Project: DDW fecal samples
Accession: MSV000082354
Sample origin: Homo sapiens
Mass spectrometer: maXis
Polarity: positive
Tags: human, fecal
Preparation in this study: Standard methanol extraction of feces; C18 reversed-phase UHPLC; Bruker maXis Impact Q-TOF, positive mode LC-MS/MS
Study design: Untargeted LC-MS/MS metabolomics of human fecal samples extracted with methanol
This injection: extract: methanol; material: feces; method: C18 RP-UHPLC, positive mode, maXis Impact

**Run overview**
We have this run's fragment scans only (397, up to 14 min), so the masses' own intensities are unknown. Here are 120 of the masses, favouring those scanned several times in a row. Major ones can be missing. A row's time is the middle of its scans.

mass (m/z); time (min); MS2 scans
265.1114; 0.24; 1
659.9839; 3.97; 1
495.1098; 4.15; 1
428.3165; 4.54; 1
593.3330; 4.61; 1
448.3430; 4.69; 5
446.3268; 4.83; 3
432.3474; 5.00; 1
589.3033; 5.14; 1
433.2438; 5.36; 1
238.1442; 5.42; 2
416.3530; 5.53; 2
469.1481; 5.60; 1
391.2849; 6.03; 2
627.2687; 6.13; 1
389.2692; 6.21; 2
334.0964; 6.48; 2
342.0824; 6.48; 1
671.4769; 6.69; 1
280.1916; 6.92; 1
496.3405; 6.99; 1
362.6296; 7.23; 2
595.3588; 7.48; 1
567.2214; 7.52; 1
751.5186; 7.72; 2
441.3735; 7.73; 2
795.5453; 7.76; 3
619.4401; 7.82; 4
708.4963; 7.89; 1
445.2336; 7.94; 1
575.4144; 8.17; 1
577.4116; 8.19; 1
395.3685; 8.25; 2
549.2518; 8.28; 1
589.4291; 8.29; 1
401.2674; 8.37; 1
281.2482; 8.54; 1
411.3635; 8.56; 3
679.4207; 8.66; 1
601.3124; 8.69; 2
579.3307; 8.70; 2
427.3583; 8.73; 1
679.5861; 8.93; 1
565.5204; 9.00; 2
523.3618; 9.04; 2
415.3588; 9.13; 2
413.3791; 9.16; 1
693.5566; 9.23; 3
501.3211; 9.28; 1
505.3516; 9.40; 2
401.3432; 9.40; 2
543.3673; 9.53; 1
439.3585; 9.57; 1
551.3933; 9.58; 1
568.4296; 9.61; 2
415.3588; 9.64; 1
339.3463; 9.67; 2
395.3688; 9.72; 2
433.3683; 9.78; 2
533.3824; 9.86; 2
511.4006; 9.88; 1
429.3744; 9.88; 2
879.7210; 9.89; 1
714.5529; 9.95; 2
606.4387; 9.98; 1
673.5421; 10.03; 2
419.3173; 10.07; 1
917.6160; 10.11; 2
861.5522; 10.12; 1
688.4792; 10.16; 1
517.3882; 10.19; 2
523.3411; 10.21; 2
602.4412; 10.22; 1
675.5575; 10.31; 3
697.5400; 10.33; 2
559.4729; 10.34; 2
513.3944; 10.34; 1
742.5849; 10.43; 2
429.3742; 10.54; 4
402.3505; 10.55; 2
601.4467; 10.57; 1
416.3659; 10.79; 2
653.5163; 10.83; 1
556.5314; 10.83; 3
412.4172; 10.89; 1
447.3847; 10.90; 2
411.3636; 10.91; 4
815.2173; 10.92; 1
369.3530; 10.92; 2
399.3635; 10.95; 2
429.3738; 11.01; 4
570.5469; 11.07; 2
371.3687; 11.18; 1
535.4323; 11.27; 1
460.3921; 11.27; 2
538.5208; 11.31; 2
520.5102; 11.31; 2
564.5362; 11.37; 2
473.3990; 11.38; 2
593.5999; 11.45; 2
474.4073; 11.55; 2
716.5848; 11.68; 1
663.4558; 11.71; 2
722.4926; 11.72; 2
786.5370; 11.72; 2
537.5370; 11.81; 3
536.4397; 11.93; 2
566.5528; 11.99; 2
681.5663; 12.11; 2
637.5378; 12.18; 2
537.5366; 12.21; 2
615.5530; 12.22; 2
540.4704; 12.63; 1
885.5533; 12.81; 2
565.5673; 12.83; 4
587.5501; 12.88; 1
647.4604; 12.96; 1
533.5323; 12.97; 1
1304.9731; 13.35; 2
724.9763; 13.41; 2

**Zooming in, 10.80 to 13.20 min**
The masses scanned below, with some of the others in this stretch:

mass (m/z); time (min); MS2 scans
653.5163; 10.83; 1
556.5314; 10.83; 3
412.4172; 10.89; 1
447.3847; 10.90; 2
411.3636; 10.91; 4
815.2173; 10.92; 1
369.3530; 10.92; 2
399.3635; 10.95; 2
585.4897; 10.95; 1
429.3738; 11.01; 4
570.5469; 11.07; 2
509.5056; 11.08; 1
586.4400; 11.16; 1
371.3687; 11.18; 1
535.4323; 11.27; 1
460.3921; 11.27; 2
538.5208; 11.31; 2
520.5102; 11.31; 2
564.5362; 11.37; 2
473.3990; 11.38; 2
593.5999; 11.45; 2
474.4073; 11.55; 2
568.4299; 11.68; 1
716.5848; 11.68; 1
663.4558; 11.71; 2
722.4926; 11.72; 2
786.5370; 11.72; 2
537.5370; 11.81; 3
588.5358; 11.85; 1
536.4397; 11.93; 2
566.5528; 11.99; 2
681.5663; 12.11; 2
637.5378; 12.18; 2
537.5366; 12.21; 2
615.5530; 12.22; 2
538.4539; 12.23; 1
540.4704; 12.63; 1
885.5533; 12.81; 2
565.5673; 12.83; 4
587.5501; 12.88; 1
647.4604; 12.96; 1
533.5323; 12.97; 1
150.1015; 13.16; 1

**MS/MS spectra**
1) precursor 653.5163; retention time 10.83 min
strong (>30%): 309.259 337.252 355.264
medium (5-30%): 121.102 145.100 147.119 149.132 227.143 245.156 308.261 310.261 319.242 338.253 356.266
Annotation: Low-mass fragments fit 121.102 C9H13+.

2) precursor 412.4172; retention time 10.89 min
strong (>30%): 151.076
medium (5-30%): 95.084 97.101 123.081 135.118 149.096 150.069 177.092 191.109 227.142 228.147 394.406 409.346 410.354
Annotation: Candidate ion formulas, none certain: C26H54NO2+, score 0.85. If right, neutral C26H53NO2, [M+H]+. Assuming C26H54NO2+: fragments: 394.406 C26H52NO+, 135.118 C10H15+, 123.081 C8H11O+, 97.101 C7H13+.

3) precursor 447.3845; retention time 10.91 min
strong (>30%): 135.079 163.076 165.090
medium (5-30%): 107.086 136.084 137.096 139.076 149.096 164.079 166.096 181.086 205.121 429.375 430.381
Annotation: Tentative composition C29H51O3+. This ion alone may not settle the call. Estimated probability 0.56.
Peaks: 107.086 = C8H11+; 137.096 = C9H13O+; 139.076 = C8H11O2+; 149.096 = C10H13O+; 163.076 = C10H11O2+; 165.090 = C10H13O2+; 181.086 = C10H13O3+; 429.375 = C29H49O2+ loss of H2O

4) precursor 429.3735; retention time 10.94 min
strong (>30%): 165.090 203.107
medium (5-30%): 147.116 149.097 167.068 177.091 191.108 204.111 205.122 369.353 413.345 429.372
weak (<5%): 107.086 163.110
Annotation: Composition C29H49O2+; not identified further. Estimated probability 0.94. Likely class: Prenol lipids. This scan alone may not settle the call.
Peaks: 107.086 = C8H11+; 147.116 = C11H15+; 149.097 = C10H13O+; 165.090 = C10H13O2+; 177.091 = C11H13O2+; 203.107 = C13H15O2+; 205.122 = C13H17O2+; 369.353 = C27H45+ loss of C2H4O2; 429.372 = C29H49O2+ precursor

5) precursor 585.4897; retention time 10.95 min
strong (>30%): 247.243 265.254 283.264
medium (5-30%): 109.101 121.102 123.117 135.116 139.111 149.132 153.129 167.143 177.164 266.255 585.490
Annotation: Tentative composition C38H65O4+. Estimated probability 0.89.
Peaks: 109.101 = C8H13+; 121.102 = C9H13+; 123.117 = C9H15+; 139.111 = C9H15O+; 149.132 = C11H17+; 153.129 = C10H17O+; 167.143 = C11H19O+; 177.164 = C13H21+; 247.243 = C18H31+; 265.254 = C18H33O+; 283.264 = C18H35O2+; 585.490 = C38H65O4+ precursor

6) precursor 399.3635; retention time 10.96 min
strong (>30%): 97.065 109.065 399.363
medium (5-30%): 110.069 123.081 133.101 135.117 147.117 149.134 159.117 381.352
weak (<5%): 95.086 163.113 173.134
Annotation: [M+H]+ of C28H46O; best candidate, uncertain: campest-4-en-3-one, CC(C)C(C)CCC(C)C1CCC2C3CCC4=CC(=O)CCC4(C)C3CCC12C. Estimated probability 0.69.
Ranked candidates for C28H46O [M+H]+: campest-4-en-3-one, CC(C)C(C)CCC(C)C1CCC2C3CCC4=CC(=O)CCC4(C)C3CCC12C, p=69%; CCC(C)CCCC(C)C1CCC2C3CCC4=CC(=O)CCC4(C)C3CCC12C, p=3%; none of these, p=28%
Peaks: 95.086 = C7H11+; 97.065 = C6H9O+; 109.065 = C7H9O+; 123.081 = C8H11O+; 133.101 = C10H13+; 135.117 = C10H15+; 147.117 = C11H15+; 159.117 = C12H15+; 381.352 = C28H45+ loss of H2O; 399.363 = C28H47O+ precursor

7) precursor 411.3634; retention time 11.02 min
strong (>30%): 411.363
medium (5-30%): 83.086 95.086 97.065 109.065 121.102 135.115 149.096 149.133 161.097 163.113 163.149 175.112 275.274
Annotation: Composition C29H47O+; not identified further. This scan alone may not settle the call. Estimated probability 0.95.
Peaks: 83.086 = C6H11+; 95.086 = C7H11+; 97.065 = C6H9O+; 109.065 = C7H9O+; 121.102 = C9H13+; 149.096 = C10H13O+; 149.133 = C11H17+; 161.097 = C11H13O+; 163.113 = C11H15O+; 163.149 = C12H19+; 175.112 = C12H15O+; 275.274 = C20H35+ loss of C9H12O; 411.363 = C29H47O+ precursor

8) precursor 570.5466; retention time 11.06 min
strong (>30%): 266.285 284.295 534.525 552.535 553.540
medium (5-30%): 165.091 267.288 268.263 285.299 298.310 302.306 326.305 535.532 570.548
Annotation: A weak lead: Cer 35:0;O3, C35H71NO4, [M+H]+. Estimated probability 0.51.
Peaks: 165.091 = C10H13O2+; 266.285 = C18H36N+; 268.263 = C17H34NO+; 284.295 = C18H38NO+; 302.306 = C18H40NO2+; 326.305 = C20H40NO2+; 534.525 = C35H68NO2+ loss of 2 H2O; 552.535 = C35H70NO3+ loss of H2O; 570.548 = C35H72NO4+ precursor

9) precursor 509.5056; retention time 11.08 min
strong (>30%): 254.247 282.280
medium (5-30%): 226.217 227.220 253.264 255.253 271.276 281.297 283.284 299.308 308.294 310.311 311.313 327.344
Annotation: [M+H]+ of C32H64N2O2; a weak lead is N-[2-(tetradecanoylamino)ethyl]hexadecanamide, CCCCCCCCCCCCCCCC(=O)NCCNC(=O)CCCCCCCCCCCCC or something close to it. Estimated probability 0.50.
Peaks: 226.217 = C14H28NO+; 253.264 = C16H33N2+; 254.247 = C16H32NO+; 271.276 = C16H35N2O+; 282.280 = C18H36NO+; 299.308 = C18H39N2O+; 308.294 = C20H38NO+; 310.311 = C20H40NO+ loss of C12H25NO

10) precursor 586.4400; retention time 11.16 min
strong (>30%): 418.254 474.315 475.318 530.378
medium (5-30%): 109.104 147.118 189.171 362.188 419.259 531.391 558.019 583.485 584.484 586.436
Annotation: Mass differences fit C4H8 to 530.378. Low-mass fragments fit 147.118 C11H15+.

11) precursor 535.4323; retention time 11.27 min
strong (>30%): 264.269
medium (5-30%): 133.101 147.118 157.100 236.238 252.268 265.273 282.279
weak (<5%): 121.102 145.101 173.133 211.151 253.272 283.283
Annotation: Candidate ion formulas, none certain: C28H59N2O7+, score 0.12. Low-mass fragments fit 147.118 C11H15+.

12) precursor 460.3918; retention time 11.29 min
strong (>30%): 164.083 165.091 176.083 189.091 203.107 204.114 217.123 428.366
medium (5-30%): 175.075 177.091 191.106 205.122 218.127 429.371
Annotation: Candidate ion formulas, none certain: C28H50N3O2+, score 0.16. Mass differences fit CH4O to 428.366.

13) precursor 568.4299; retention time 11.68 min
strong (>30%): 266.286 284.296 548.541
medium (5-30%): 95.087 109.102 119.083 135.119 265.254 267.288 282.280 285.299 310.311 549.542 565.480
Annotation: Low-mass fragments fit 109.102 C8H13+.

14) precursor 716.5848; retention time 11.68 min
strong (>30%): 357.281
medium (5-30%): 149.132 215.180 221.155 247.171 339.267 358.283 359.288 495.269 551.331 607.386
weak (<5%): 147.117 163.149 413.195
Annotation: Tentative composition C44H78NO6+. Estimated probability 0.76.
Ranked candidates for C44H77NO6 [M+H]+: CCCCCCCCCCCCCCCCCC(=O)OC1CCC2(C)C(CCC3C2CC(O)C2(C)C(C(C)CCC(=O)NCC(=O)O)CCC32)C1, p=13%; none of these, p=87%
Peaks: 147.117 = C11H15+; 149.132 = C11H17+; 163.149 = C12H19+; 215.180 = C16H23+; 221.155 = C14H21O2+; 339.267 = C24H35O+; 357.281 = C24H37O2+

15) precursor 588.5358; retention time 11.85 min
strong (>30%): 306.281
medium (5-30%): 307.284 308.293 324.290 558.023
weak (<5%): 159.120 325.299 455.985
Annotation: Ion C38H70NO3+, likely [M+H]+ of C38H69NO3; structure open. Estimated probability 0.86.
Ranked candidates for C38H69NO3 [M+H]+: CCCCCC=CCC=CCCCCCCCC(=O)NCCOC(=O)CCCCCCCC=CCCCCCCCC (in silico), p=14%; none of these, p=86%
Peaks: 306.281 = C20H36NO+; 324.290 = C20H38NO2+

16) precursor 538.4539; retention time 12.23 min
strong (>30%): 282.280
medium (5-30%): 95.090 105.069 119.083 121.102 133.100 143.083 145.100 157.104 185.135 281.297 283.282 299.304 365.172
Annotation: Low-mass fragments fit 121.102 C9H13+.

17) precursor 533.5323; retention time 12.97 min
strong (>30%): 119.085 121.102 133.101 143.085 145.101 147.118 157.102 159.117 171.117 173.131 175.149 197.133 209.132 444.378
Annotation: Low-mass fragments fit 171.117 C13H15+, 159.117 C12H15+, 157.102 C12H13+, 147.118 C11H15+, 145.101 C11H13+, 143.085 C11H11+, 133.101 C10H13+, 121.102 C9H13+.

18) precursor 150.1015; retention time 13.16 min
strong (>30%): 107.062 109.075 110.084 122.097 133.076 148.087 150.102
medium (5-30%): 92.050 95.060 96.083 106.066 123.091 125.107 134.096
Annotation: Composition C8H12N3+; not identified further.

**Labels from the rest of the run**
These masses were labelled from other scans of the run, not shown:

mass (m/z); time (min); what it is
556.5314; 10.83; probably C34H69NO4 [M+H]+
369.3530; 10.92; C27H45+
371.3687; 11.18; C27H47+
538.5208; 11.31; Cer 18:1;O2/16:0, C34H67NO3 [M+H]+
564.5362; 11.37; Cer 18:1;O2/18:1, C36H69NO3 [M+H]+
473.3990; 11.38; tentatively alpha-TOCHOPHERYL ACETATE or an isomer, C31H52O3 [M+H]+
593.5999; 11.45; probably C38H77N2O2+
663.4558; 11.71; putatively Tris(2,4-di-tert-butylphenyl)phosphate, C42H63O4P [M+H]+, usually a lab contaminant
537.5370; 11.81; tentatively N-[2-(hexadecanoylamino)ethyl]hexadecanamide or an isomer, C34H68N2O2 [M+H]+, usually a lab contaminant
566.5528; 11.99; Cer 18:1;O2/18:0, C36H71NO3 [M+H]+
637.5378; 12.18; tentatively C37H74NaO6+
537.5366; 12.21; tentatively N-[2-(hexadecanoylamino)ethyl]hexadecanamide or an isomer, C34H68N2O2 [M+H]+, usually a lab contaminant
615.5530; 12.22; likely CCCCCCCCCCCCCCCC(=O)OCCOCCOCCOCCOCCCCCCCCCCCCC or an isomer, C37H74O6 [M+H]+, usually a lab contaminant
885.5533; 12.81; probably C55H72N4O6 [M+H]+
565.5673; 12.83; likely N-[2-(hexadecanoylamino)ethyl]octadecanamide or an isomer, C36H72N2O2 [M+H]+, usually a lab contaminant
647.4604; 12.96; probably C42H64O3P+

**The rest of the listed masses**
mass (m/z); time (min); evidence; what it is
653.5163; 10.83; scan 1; no label
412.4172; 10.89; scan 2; no label
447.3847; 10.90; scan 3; tentatively C29H51O3+
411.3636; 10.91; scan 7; probably C29H47O+
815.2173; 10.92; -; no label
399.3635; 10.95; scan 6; tentatively campest-4-en-3-one, C28H46O [M+H]+
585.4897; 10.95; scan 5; tentatively C38H65O4+
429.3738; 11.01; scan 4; probably C29H49O2+
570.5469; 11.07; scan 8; tentatively Cer 35:0;O3, C35H71NO4 [M+H]+
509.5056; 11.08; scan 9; tentatively N-[2-(tetradecanoylamino)ethyl]hexadecanamide or an isomer, C32H64N2O2 [M+H]+, usually a lab contaminant
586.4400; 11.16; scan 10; no label
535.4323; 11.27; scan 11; no label
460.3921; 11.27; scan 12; no label
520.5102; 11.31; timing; probably [M+H-H2O]+ of the molecule that gives 538.5208 (Cer 18:1;O2/16:0)
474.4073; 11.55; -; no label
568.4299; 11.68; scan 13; no label
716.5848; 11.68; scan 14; tentatively C44H78NO6+
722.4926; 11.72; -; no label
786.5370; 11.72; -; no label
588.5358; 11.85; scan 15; probably C38H69NO3 [M+H]+
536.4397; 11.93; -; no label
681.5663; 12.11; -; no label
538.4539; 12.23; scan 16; no label
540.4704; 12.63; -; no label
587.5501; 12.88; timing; probably [M+Na]+ of the molecule that gives 565.5673 (likely N-[2-(hexadecanoylamino)ethyl]octadecanamide or an isomer), usually a lab contaminant
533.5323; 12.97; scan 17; no label
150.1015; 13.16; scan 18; probably C8H12N3+

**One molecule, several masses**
- At 11.31 min, 2 masses probably come from one molecule, Cer 18:1;O2/16:0 (C34H67NO3): 538.5208 [M+H]+ and 520.5102 [M+H-H2O]+.
- At 12.83 min, 2 masses probably come from one molecule, likely N-[2-(hexadecanoylamino)ethyl]octadecanamide or an isomer (C36H72N2O2), usually a lab contaminant: 565.5673 [M+H]+ and 587.5501 [M+Na]+.